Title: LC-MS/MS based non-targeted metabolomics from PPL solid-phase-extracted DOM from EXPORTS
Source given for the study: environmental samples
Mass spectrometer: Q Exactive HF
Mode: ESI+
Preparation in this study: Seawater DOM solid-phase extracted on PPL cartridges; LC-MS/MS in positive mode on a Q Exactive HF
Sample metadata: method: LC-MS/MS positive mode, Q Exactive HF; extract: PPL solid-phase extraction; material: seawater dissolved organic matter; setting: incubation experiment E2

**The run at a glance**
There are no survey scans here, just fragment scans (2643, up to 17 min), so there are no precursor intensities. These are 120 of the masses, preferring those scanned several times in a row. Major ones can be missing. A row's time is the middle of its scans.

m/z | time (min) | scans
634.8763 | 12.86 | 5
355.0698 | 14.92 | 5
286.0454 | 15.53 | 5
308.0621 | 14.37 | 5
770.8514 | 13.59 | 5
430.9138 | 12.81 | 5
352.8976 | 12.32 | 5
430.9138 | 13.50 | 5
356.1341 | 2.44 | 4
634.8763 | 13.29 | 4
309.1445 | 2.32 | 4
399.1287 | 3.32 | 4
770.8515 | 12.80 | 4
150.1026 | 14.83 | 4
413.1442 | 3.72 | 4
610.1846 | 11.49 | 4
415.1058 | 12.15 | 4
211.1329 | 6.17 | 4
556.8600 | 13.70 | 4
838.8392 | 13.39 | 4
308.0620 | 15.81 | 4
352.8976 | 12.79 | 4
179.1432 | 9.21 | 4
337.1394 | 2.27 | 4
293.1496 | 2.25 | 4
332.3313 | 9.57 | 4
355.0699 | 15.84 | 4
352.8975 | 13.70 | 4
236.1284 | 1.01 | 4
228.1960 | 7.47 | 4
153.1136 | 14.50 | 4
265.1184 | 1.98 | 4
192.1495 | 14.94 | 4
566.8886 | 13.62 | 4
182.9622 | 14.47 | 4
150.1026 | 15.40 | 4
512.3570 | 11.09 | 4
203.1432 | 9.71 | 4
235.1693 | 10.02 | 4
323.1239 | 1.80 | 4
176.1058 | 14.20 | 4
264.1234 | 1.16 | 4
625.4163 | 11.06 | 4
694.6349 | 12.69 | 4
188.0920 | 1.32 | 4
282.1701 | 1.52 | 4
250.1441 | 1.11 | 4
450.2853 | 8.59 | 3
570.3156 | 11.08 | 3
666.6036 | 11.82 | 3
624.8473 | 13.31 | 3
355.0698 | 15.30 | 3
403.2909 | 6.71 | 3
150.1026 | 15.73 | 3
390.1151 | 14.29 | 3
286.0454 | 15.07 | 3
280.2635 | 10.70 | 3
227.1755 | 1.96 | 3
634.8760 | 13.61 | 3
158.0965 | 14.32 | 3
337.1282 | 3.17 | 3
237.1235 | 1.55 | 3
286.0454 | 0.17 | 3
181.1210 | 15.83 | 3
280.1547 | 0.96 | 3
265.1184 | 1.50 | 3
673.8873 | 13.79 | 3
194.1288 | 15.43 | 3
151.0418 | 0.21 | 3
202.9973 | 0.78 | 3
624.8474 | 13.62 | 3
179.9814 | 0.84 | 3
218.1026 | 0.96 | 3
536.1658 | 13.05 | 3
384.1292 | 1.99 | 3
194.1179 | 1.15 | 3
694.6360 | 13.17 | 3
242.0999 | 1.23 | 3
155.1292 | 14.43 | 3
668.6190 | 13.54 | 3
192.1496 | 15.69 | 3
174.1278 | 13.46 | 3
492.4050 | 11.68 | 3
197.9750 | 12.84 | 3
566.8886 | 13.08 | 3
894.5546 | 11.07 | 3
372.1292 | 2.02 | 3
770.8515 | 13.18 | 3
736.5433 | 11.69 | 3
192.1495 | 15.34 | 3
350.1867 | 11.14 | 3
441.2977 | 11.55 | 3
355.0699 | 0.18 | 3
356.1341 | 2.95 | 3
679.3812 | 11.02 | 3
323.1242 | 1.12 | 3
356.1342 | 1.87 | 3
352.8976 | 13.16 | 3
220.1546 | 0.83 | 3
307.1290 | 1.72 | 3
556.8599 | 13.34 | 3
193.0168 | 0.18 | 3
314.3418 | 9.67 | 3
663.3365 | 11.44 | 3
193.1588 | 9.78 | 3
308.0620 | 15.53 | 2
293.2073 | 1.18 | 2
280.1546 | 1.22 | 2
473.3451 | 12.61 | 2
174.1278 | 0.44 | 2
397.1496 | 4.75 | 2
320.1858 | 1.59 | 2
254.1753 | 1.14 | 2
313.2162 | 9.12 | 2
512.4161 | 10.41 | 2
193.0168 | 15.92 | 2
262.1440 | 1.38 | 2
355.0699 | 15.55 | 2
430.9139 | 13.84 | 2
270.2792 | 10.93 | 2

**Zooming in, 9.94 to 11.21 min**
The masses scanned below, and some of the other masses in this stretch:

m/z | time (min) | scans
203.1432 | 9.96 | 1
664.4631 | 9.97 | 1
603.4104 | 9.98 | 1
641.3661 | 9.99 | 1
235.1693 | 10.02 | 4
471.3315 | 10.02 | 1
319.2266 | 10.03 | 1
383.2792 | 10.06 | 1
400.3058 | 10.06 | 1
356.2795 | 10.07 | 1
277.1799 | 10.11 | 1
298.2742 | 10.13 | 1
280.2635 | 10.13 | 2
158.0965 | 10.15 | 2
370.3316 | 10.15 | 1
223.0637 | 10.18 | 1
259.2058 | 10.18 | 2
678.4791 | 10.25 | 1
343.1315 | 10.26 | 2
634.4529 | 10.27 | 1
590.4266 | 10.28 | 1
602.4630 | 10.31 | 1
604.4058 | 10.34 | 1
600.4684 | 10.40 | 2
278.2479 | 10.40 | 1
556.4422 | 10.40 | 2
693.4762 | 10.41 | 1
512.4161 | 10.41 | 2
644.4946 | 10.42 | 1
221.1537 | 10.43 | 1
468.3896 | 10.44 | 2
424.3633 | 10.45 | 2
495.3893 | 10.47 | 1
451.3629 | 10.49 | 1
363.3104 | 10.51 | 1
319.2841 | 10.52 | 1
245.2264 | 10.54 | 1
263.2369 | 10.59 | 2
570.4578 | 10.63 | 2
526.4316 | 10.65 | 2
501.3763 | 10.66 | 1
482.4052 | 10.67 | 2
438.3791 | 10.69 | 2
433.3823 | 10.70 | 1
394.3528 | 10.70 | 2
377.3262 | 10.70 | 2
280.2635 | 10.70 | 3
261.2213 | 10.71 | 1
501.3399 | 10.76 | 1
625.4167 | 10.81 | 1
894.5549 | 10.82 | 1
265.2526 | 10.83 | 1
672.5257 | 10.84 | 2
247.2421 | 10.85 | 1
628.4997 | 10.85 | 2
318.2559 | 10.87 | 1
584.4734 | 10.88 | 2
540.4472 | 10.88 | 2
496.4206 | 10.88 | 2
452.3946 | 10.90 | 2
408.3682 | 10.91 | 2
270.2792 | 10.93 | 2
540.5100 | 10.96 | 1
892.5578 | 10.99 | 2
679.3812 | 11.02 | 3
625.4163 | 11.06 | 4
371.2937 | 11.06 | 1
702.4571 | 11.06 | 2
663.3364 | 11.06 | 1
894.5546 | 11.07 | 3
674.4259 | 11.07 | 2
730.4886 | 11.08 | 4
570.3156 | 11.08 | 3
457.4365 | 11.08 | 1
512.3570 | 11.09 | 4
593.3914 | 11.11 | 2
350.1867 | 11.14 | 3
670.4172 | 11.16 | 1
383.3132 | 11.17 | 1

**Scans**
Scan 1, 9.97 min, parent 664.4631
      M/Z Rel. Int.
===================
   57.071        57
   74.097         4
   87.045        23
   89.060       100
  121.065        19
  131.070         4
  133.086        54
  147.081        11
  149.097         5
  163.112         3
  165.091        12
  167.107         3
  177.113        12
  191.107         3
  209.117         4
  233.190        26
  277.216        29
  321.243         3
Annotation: Likely formula C34H62O11 ([M+NH4]+, ion C34H66NO11+). (p = 0.99).
Candidates for C34H62O11 [M+NH4]+, with the chance of each: Oxtoxynol-10, CC(C)(C)CC(C)(C)c1ccc(OCCOCCOCCOCCOCCOCCOCCOCCOCCOCCO)cc1 (48%); CCCCCCCCc1ccc(OCCOCCOCCOCCOCCOCCOCCOCCOCCOCCO)cc1 (10%); none of these (42%)
Assigned peaks: 233.190: C16H25O+; 177.113: C8H17O4+; 165.091: C10H13O2+; 149.097: C10H13O+; 147.081: C10H11O+; 133.086: C6H13O3+; 131.070: C6H11O3+; 121.065: C8H9O+; 89.060: C4H9O2+; 87.045: C4H7O2+; 57.071: C4H9+

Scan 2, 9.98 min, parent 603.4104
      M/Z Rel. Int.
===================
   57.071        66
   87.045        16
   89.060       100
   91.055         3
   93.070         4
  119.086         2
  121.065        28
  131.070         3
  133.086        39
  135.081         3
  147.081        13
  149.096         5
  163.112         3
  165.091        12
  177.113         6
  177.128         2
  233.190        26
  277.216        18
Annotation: Tentatively Igepal CA, CC(C)(C)CC(C)(C)c1ccc(OCCOCCOCCOCCOCCOCCOCCOCCOCCO)cc1 (C32H58O10, [M+H]+). (p = 0.58). Class: Benzene and substituted derivatives.
Candidates for C32H58O10 [M+H]+, with the chance of each: Igepal CA, CC(C)(C)CC(C)(C)c1ccc(OCCOCCOCCOCCOCCOCCOCCOCCOCCO)cc1 (58%); none of these (42%)
Assigned peaks: 277.216: C18H29O2+; 233.190: C16H25O+; 177.113: C8H17O4+; 165.091: C10H13O2+; 149.096: C10H13O+; 147.081: C10H11O+; 133.086: C6H13O3+; 121.065: C8H9O+; 93.070: C7H9+; 89.060: C4H9O2+; 87.045: C4H7O2+; 57.071: C4H9+

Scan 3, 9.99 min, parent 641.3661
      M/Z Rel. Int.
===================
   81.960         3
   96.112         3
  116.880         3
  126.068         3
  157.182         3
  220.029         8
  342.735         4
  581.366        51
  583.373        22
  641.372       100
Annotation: Elutes with scan 2, and together they fit one molecule, C32H58O10, as [M+H]+ there and [M+K]+ here. The ion is then C32H58KO10+.

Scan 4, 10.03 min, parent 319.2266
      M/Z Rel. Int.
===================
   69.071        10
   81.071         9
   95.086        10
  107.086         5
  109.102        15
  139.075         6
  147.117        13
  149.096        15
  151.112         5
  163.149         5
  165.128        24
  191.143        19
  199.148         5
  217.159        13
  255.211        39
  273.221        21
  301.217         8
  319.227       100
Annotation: Likely formula C20H30O3 ([M+H]+, ion C20H31O3+). (p = 0.94). Class: Prenol lipids.
Assigned peaks: 319.227: C20H31O3+ (precursor); 301.217: C20H29O2+ (loss of H2O); 273.221: C19H29O+ (loss of CH2O2); 255.211: C19H27+ (loss of CH2O2 + H2O); 217.159: C15H21O+ (loss of C5H10O2); 199.148: C15H19+ (loss of C5H12O3); 191.143: C13H19O+ (loss of C7H12O2); 165.128: C11H17O+ (loss of C9H14O2); 163.149: C12H19+ (loss of C8H12O3); 151.112: C10H15O+ (loss of C10H16O2); 149.096: C10H13O+ (loss of C10H18O2); 147.117: C11H15+ (loss of C9H16O3); 139.075: C8H11O2+ (loss of C12H20O); 109.102: C8H13+; 107.086: C8H11+; 95.086: C7H11+; 81.071: C6H9+; 69.071: C5H9+

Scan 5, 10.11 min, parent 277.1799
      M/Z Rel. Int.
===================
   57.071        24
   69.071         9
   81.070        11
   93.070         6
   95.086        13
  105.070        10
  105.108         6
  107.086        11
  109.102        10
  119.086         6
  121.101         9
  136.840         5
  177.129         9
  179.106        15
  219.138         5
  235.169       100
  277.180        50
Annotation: The ion is C17H25O3+. (p = 1.00).
Assigned peaks: 277.180: C17H25O3+ (precursor); 235.169: C15H23O2+ (loss of C2H2O); 219.138: C14H19O2+ (loss of C3H6O); 179.106: C11H15O2+ (loss of C6H10O); 177.129: C12H17O+ (loss of C5H8O2); 121.101: C9H13+ (loss of C8H12O3); 119.086: C9H11+ (loss of C8H14O3); 109.102: C8H13+ (loss of C9H12O3); 107.086: C8H11+ (loss of C9H14O3); 105.070: C8H9+ (loss of C9H16O3); 95.086: C7H11+ (loss of C10H14O3); 93.070: C7H9+ (loss of C10H16O3); 81.070: C6H9+ (loss of C11H16O3); 69.071: C5H9+; 57.071: C4H9+

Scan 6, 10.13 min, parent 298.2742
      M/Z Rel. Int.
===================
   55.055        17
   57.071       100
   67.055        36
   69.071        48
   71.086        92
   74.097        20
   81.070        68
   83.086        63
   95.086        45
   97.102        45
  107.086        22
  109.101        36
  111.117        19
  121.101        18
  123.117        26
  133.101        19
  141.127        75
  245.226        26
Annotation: The ion is C18H36NO2+. (p = 1.00).
Assigned peaks: 141.127: C9H17O+ (loss of C9H19NO); 133.101: C10H13+; 123.117: C9H15+ (loss of C9H21NO2); 121.101: C9H13+; 111.117: C8H15+ (loss of C10H21NO2); 109.101: C8H13+ (loss of C10H23NO2); 107.086: C8H11+; 97.102: C7H13+; 95.086: C7H11+; 83.086: C6H11+; 81.070: C6H9+; 71.086: C5H11+; 69.071: C5H9+; 67.055: C5H7+; 57.071: C4H9+; 55.055: C4H7+

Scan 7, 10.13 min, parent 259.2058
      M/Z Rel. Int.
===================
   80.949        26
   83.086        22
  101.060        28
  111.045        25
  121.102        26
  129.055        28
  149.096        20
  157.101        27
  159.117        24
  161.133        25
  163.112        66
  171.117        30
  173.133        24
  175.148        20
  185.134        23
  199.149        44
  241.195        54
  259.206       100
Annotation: The ion is C18H27O+. (p = 1.00).
Assigned peaks: 259.206: C18H27O+ (precursor); 199.149: C15H19+ (loss of C3H8O); 185.134: C14H17+ (loss of C4H10O); 175.148: C13H19+ (loss of C5H8O); 173.133: C13H17+ (loss of C5H10O); 171.117: C13H15+ (loss of C5H12O); 163.112: C11H15O+ (loss of C7H12); 161.133: C12H17+ (loss of C6H10O); 159.117: C12H15+ (loss of C6H12O); 157.101: C12H13+ (loss of C6H14O); 149.096: C10H13O+ (loss of C8H14); 121.102: C9H13+ (loss of C9H14O); 83.086: C6H11+ (loss of C12H16O)

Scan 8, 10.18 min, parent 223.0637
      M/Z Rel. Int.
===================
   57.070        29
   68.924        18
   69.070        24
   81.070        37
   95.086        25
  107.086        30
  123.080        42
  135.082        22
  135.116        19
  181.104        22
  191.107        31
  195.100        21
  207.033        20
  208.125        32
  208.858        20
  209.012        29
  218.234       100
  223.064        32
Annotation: Fragments with one fitting formula: 107.086 C8H11+, 95.086 C7H11+, 81.070 C6H9+, 69.070 C5H9+, 57.070 C4H9+. No confident formula. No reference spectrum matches.

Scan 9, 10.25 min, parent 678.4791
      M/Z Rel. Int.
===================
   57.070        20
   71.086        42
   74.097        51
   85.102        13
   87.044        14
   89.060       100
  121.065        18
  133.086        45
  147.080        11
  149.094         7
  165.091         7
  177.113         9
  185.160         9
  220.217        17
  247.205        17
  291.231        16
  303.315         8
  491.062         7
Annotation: The ion is C35H68NO11+. (p = 0.99). Class: Phenol ethers.
Assigned peaks: 177.113: C8H17O4+; 165.091: C10H13O2+; 147.080: C10H11O+; 133.086: C6H13O3+; 121.065: C8H9O+; 89.060: C4H9O2+; 87.044: C4H7O2+; 85.102: C6H13+; 71.086: C5H11+; 57.070: C4H9+

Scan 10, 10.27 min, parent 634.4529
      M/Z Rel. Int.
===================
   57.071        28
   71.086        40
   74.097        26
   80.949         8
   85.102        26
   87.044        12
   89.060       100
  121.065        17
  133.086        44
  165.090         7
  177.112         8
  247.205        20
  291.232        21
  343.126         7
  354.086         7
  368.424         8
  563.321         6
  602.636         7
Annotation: The ion is C33H64NO10+. (p = 1.00).
Assigned peaks: 177.112: C8H17O4+; 133.086: C6H13O3+; 121.065: C8H9O+; 89.060: C4H9O2+; 87.044: C4H7O2+; 85.102: C6H13+; 71.086: C5H11+; 57.071: C4H9+

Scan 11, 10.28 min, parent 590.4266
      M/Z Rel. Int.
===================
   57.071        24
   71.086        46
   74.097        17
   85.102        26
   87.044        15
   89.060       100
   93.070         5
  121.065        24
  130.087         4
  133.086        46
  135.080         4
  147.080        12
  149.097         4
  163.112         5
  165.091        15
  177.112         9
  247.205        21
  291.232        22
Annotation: Tentatively CCCCCCCCCc1ccc(OCCOCCOCCOCCOCCOCCOCCOCCO)cc1 or a related isomer (C31H56O9, [M+NH4]+). (p = 0.53). Class: Phenol ethers.
Candidates for C31H56O9 [M+NH4]+, with the chance of each: CCCCCCCCCc1ccc(OCCOCCOCCOCCOCCOCCOCCOCCO)cc1 (42%); CCCCCCC(C)(C)c1ccc(OCCOCCOCCOCCOCCOCCOCCOCCO)cc1 (7%); CCC(C)CCC(CC)c1ccc(OCCOCCOCCOCCOCCOCCOCCOCCO)cc1 (3%); none of these (48%)
Assigned peaks: 291.232: C19H31O2+; 165.091: C10H13O2+; 163.112: C11H15O+; 147.080: C10H11O+; 135.080: C9H11O+; 121.065: C8H9O+; 93.070: C7H9+; 87.044: C4H7O2+; 85.102: C6H13+; 71.086: C5H11+; 57.071: C4H9+

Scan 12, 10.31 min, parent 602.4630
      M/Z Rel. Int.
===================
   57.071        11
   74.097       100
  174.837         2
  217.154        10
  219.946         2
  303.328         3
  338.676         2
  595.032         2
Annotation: Fragments with one fitting formula: 74.097 C4H12N+. Tentative formulas, best first: C33H64NO8+, score 0.49. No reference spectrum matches.

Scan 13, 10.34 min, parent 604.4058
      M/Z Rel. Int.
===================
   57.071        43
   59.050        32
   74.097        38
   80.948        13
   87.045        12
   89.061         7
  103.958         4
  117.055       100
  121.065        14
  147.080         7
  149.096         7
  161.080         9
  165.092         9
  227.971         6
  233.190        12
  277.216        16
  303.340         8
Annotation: The ion is C31H58NO10+. (p = 1.00).
Assigned peaks: 233.190: C16H25O+; 165.092: C10H13O2+; 149.096: C10H13O+; 121.065: C8H9O+; 117.055: C5H9O3+; 89.061: C4H9O2+; 87.045: C4H7O2+; 59.050: C3H7O+; 57.071: C4H9+

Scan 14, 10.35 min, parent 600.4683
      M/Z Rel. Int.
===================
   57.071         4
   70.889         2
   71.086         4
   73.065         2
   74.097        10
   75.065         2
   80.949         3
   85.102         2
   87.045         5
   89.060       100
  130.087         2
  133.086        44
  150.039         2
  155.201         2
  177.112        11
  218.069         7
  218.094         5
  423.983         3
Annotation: The ion is C30H66NO10+. (p = 0.99). Class: Organooxygen compounds.
Assigned peaks: 133.086: C6H13O3+; 89.060: C4H9O2+; 87.045: C4H7O2+; 57.071: C4H9+

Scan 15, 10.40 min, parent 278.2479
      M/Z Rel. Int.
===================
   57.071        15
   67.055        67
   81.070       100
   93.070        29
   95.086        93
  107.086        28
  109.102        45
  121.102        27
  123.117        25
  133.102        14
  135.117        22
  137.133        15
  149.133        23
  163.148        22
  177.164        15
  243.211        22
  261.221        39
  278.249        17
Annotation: The ion is C18H32NO+. (p = 0.98). Class: Fatty Acyls.
Assigned peaks: 278.249: C18H32NO+ (precursor); 261.221: C18H29O+ (loss of NH3); 243.211: C18H27+ (loss of H2O + NH3); 177.164: C13H21+ (loss of C5H11NO); 163.148: C12H19+ (loss of C6H13NO); 149.133: C11H17+ (loss of C7H15NO); 137.133: C10H17+ (loss of C8H15NO); 135.117: C10H15+ (loss of C8H17NO); 133.102: C10H13+ (loss of C8H19NO); 123.117: C9H15+ (loss of C9H17NO); 121.102: C9H13+ (loss of C9H19NO); 109.102: C8H13+ (loss of C10H19NO); 107.086: C8H11+ (loss of C10H21NO); 95.086: C7H11+ (loss of C11H21NO); 93.070: C7H9+ (loss of C11H23NO); 81.070: C6H9+ (loss of C12H23NO); 67.055: C5H7+; 57.071: C4H9+

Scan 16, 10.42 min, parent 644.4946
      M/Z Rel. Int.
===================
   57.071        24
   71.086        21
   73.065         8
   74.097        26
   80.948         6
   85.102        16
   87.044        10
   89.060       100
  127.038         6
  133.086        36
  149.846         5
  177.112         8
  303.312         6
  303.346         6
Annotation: The ion is C32H70NO11+. (p = 0.99). Class: Organooxygen compounds.
Assigned peaks: 133.086: C6H13O3+; 127.038: C6H7O3+; 89.060: C4H9O2+; 87.044: C4H7O2+; 85.102: C6H13+; 73.065: C4H9O+; 71.086: C5H11+; 57.071: C4H9+

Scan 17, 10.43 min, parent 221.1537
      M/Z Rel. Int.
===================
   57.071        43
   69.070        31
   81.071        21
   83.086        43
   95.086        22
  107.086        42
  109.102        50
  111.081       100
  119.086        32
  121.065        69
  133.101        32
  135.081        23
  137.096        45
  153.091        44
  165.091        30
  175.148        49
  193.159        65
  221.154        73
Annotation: The ion is C14H21O2+. (p = 1.00).
Assigned peaks: 221.154: C14H21O2+ (precursor); 193.159: C13H21O+ (loss of CO); 175.148: C13H19+ (loss of CH2O2); 165.091: C10H13O2+ (loss of C4H8); 153.091: C9H13O2+ (loss of C5H8); 137.096: C9H13O+ (loss of C5H8O); 135.081: C9H11O+ (loss of C5H10O); 133.101: C10H13+ (loss of C4H8O2); 121.065: C8H9O+ (loss of C6H12O); 119.086: C9H11+ (loss of C5H10O2); 111.081: C7H11O+ (loss of C7H10O); 109.102: C8H13+ (loss of C6H8O2); 107.086: C8H11+ (loss of C6H10O2); 95.086: C7H11+ (loss of C7H10O2); 83.086: C6H11+ (loss of C8H10O2); 81.071: C6H9+ (loss of C8H12O2); 69.070: C5H9+ (loss of C9H12O2); 57.071: C4H9+ (loss of C10H12O2)

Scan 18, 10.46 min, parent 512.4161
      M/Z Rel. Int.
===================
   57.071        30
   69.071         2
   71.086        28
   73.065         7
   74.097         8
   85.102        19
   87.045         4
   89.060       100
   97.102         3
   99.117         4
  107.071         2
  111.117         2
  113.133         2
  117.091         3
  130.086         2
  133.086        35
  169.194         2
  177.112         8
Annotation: The ion is C26H58NO8+. (p = 1.00).
Assigned peaks: 177.112: C8H17O4+; 133.086: C6H13O3+; 89.060: C4H9O2+; 87.045: C4H7O2+; 85.102: C6H13+; 73.065: C4H9O+; 71.086: C5H11+; 57.071: C4H9+

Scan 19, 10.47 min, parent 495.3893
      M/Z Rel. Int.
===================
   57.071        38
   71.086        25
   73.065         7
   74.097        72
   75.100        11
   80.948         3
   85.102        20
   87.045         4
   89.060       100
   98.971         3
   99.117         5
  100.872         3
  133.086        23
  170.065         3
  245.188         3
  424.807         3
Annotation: Likely formula C26H54O8 ([M+H]+, ion C26H55O8+). (p = 0.93). Class: Organooxygen compounds.
Candidates for C26H54O8 [M+H]+, with the chance of each: Dodecylheptaglycol, CCCCCCCCCCCCOCCOCCOCCOCCOCCOCCOCCO (48%); none of these (52%)
Assigned peaks: 133.086: C6H13O3+; 99.117: C7H15+; 89.060: C4H9O2+; 85.102: C6H13+; 73.065: C4H9O+; 71.086: C5H11+; 57.071: C4H9+

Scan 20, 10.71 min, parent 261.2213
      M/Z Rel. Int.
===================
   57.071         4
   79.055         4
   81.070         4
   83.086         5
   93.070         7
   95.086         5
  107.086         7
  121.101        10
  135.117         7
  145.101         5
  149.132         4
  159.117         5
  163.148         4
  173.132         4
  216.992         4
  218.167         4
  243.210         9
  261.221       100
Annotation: Tentatively the lipid FA 18:3 (C18H30O2, [M+H-H2O]+). (p = 0.52).
Assigned peaks: 261.221: C18H29O+ (precursor); 218.167: C15H22O+•; 173.132: C13H17+ (loss of C5H12O); 163.148: C12H19+ (loss of C6H10O); 159.117: C12H15+ (loss of C6H14O); 149.132: C11H17+ (loss of C7H12O); 145.101: C11H13+ (loss of C7H16O); 135.117: C10H15+ (loss of C8H14O); 121.101: C9H13+ (loss of C9H16O); 107.086: C8H11+ (loss of C10H18O); 95.086: C7H11+ (loss of C11H18O); 93.070: C7H9+ (loss of C11H20O); 83.086: C6H11+ (loss of C12H18O); 81.070: C6H9+ (loss of C12H20O); 79.055: C6H7+ (loss of C12H22O); 57.071: C4H9+

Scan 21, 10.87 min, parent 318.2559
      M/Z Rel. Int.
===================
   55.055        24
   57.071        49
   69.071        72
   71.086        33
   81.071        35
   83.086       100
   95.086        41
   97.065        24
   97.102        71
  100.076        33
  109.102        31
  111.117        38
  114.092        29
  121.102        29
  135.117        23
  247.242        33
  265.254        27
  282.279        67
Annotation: Fragments with one fitting formula: 135.117 C10H15+, 121.102 C9H13+, 114.092 C6H12NO+, 111.117 C8H15+, 109.102 C8H13+, 100.076 C5H10NO+, 97.102 C7H13+, 97.065 C6H9O+, 95.086 C7H11+, 83.086 C6H11+, 81.071 C6H9+, 69.071 C5H9+. No confident formula. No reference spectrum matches.

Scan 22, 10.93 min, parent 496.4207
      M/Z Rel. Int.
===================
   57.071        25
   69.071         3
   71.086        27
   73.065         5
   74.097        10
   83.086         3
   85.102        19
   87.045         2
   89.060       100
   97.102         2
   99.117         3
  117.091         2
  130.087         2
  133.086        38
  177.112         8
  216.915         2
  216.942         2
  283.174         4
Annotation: Tentatively 3,6,9,12,15,18-Hexaoxadotriacontan-1-ol, CCCCCCCCCCCCCCOCCOCCOCCOCCOCCOCCO or a related isomer (C26H54O7, [M+NH4]+). (p = 0.58). Class: Organooxygen compounds.
Assigned peaks: 85.102: C6H13+; 73.065: C4H9O+; 71.086: C5H11+; 57.071: C4H9+

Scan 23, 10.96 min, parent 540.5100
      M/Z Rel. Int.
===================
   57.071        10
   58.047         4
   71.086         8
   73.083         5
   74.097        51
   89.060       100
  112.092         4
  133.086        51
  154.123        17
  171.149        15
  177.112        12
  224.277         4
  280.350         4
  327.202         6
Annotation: Fragments with one fitting formula: 171.149 C9H19N2O+, 154.123 C9H16NO+, 133.086 C6H13O3+, 89.060 C4H9O2+, 74.097 C4H12N+, 71.086 C5H11+, 57.071 C4H9+. Commonly read as 133.086 (polyethylene glycol unit), 89.060 (polyethylene glycol unit), though other structures fit. No confident formula. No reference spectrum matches.

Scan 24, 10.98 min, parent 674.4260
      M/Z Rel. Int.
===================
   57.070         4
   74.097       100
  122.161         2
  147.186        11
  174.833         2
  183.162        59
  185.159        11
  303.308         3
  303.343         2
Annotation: Fragments with one fitting formula: 74.097 C4H12N+. Tentative formulas, best first: C38H60NO9+, score 0.42. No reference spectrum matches.

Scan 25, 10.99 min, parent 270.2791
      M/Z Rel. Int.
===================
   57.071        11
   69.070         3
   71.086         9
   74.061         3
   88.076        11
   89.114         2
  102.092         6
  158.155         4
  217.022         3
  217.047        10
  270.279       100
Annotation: Tentatively Heptadecanamide, CCCCCCCCCCCCCCCCC(N)=O or a related isomer (C17H35NO, [M+H]+). (p = 0.55). Class: Fatty Acyls.
Assigned peaks: 270.279: C17H36NO+ (precursor); 158.155: C9H20NO+ (loss of C8H16); 102.092: C5H12NO+ (loss of C12H24); 88.076: C4H10NO+ (loss of C13H26); 74.061: C3H8NO+ (loss of C14H28); 71.086: C5H11+ (loss of C12H25NO); 69.070: C5H9+; 57.071: C4H9+

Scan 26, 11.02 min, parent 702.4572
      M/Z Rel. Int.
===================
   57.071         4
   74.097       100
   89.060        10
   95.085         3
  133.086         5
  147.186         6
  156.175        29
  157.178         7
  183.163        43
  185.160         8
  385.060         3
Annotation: Tentative composition C40H64NO9+. Another ion of the same compound would help confirm this. (p = 0.53).
Assigned peaks: 156.175: C10H22N+; 74.097: C4H12N+

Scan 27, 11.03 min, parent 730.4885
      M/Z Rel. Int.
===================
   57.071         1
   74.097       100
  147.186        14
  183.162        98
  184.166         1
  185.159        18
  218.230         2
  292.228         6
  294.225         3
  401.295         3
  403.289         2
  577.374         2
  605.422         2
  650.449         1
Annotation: Tentative formulas, best first: C42H68NO9+, score 0.52. Top candidate: [M+H]+ of C42H67NO9. Assuming C42H68NO9+: peaks explained: 292.228 C18H30NO2+, 74.097 C4H12N+. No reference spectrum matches.

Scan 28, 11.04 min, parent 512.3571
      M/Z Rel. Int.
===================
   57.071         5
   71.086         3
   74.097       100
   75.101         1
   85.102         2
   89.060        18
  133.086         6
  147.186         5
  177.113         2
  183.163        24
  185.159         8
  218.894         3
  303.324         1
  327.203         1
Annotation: Fragments with one fitting formula: 133.086 C6H13O3+, 89.060 C4H9O2+, 74.097 C4H12N+. Commonly read as 89.060 (polyethylene glycol unit), though other structures fit. Tentative formulas, best first: C28H50NO7+, score 0.32. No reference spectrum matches.

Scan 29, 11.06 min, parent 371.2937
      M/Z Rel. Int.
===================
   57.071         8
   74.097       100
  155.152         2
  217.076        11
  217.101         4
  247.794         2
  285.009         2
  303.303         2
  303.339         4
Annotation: Fragments with one fitting formula: 74.097 C4H12N+, 57.071 C4H9+. No confident formula. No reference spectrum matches.

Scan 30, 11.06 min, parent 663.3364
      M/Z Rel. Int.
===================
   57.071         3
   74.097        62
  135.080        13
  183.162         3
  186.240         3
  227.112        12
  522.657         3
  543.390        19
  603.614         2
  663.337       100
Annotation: Fragments with one fitting formula: 74.097 C4H12N+, 57.071 C4H9+. No confident formula. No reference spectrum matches.

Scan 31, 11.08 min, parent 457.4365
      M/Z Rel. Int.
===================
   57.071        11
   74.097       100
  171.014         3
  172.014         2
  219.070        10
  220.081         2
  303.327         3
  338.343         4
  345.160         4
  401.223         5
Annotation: Fragments with one fitting formula: 74.097 C4H12N+. Tentative formulas, best first: C27H57N2O3+, score 0.42. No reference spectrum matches.

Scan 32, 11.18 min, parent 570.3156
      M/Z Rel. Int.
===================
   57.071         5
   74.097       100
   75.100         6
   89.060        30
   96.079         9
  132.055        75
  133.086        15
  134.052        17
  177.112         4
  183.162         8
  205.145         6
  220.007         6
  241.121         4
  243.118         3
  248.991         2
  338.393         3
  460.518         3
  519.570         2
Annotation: Fragments with one fitting formula: 133.086 C6H13O3+, 89.060 C4H9O2+, 74.097 C4H12N+. Commonly read as 89.060 (polyethylene glycol unit), though other structures fit. No confident formula. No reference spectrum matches.

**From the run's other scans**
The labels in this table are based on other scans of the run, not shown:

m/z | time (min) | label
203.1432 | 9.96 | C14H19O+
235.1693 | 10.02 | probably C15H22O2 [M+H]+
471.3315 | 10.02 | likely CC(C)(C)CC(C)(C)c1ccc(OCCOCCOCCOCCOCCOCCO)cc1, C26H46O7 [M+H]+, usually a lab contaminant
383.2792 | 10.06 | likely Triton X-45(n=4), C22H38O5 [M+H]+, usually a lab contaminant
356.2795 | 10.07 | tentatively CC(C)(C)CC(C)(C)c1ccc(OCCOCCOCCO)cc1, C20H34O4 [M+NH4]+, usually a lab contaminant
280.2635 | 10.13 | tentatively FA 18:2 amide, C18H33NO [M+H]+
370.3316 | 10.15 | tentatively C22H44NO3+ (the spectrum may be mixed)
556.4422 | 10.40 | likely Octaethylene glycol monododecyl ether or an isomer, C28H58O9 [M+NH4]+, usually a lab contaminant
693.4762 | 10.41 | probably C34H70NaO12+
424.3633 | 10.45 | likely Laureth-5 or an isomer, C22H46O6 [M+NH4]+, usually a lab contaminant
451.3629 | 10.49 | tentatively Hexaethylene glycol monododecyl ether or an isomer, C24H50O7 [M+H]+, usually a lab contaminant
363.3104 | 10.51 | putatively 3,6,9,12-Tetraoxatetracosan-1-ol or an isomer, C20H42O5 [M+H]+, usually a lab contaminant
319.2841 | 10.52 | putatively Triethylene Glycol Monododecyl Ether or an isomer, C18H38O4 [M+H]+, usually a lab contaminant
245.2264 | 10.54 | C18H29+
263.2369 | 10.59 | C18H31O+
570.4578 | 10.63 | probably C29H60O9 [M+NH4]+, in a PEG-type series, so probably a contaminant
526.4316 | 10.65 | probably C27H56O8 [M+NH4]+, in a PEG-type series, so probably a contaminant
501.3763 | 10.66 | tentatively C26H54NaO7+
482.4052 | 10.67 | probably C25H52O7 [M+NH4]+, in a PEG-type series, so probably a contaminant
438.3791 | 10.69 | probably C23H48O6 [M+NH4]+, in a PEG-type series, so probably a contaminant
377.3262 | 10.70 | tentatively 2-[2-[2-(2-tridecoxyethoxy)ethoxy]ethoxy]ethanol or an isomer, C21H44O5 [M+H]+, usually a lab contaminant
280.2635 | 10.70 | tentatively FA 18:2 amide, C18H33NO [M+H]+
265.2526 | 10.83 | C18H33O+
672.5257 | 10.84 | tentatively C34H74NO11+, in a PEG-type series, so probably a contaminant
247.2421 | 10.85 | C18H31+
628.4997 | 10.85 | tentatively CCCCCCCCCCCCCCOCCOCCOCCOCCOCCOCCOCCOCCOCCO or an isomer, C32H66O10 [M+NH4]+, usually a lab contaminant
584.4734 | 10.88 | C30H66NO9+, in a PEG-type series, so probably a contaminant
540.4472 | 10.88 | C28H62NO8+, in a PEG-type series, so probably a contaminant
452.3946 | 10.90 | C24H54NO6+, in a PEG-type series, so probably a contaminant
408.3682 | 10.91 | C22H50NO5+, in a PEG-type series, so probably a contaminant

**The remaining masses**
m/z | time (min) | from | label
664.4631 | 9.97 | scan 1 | probably C34H62O11 [M+NH4]+
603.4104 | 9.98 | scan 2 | tentatively Igepal CA, C32H58O10 [M+H]+, usually a lab contaminant
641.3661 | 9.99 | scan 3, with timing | probably [M+K]+ of the molecule that gives 603.4104 (tentatively Igepal CA), usually a lab contaminant
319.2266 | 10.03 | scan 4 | probably C20H30O3 [M+H]+
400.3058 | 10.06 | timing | probably [M+NH4]+ of the molecule that gives 383.2792 (likely Triton X-45(n=4)), usually a lab contaminant
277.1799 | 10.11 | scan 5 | C17H25O3+
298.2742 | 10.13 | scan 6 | C18H36NO2+
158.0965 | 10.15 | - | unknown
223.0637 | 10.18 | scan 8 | unknown
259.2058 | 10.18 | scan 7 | C18H27O+
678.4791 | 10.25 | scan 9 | C35H68NO11+
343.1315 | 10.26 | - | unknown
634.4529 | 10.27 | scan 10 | C33H64NO10+
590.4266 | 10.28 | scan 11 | tentatively CCCCCCCCCc1ccc(OCCOCCOCCOCCOCCOCCOCCOCCO)cc1 or an isomer, C31H56O9 [M+NH4]+, usually a lab contaminant
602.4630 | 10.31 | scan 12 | unknown
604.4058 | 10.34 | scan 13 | C31H58NO10+
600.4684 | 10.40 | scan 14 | C30H66NO10+, in a PEG-type series, so probably a contaminant
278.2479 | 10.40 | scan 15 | C18H32NO+
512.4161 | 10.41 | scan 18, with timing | probably [M+NH4]+ of the molecule that gives 495.3893 (C26H54O8), in a PEG-type series, so probably a contaminant
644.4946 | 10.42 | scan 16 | C32H70NO11+, in a PEG-type series, so probably a contaminant
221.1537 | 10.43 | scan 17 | C14H21O2+
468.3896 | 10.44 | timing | probably [M+NH4]+ of the molecule that gives 451.3629 (tentatively Hexaethylene glycol monododecyl ether or an isomer), usually a lab contaminant
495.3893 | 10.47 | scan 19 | probably C26H54O8 [M+H]+, in a PEG-type series, so probably a contaminant
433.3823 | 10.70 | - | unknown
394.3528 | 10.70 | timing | probably [M+NH4]+ of the molecule that gives 377.3262 (C21H44O5), usually a lab contaminant
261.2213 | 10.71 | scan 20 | tentatively FA 18:3, C18H30O2 [M+H-H2O]+
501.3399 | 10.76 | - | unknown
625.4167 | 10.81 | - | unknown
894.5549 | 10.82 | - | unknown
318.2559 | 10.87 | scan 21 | unknown
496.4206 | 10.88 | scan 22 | tentatively 3,6,9,12,15,18-Hexaoxadotriacontan-1-ol or an isomer, C26H54O7 [M+NH4]+, usually a lab contaminant
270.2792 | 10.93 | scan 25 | tentatively Heptadecanamide or an isomer, C17H35NO [M+H]+, usually a lab contaminant
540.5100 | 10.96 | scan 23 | unknown
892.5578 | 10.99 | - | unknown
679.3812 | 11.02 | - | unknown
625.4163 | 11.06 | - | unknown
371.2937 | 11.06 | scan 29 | unknown
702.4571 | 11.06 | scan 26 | tentatively C40H64NO9+
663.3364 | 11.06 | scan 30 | unknown
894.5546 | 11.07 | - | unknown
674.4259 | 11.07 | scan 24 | unknown
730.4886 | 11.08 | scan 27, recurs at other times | unknown (perhaps background, or a peak's tail)
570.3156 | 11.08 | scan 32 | unknown
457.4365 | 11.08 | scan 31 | unknown
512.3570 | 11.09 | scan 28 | unknown
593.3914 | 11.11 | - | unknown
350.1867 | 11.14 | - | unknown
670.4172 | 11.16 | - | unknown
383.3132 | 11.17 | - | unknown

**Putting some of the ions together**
- At 9.98 min, 2 masses probably come from one molecule, tentatively Igepal CA (C32H58O10), usually a lab contaminant: 603.4104 [M+H]+ and 641.3661 [M+K]+.
- At 10.06 min, 2 masses probably come from one molecule, likely Triton X-45(n=4) (C22H38O5), usually a lab contaminant: 383.2792 [M+H]+ and 400.3058 [M+NH4]+.
- At 10.47 min, 2 masses probably come from one molecule, C26H54O8, in a PEG-type series, so probably a contaminant: 495.3893 [M+H]+ and 512.4161 [M+NH4]+.
- At 10.49 min, 2 masses probably come from one molecule, tentatively Hexaethylene glycol monododecyl ether or an isomer (C24H50O7), usually a lab contaminant: 451.3629 [M+H]+ and 468.3896 [M+NH4]+.
- At 10.70 min, 2 masses probably come from one molecule, tentatively 2-[2-[2-(2-tridecoxyethoxy)ethoxy]ethoxy]ethanol or an isomer (C21H44O5), usually a lab contaminant: 377.3262 [M+H]+ and 394.3528 [M+NH4]+.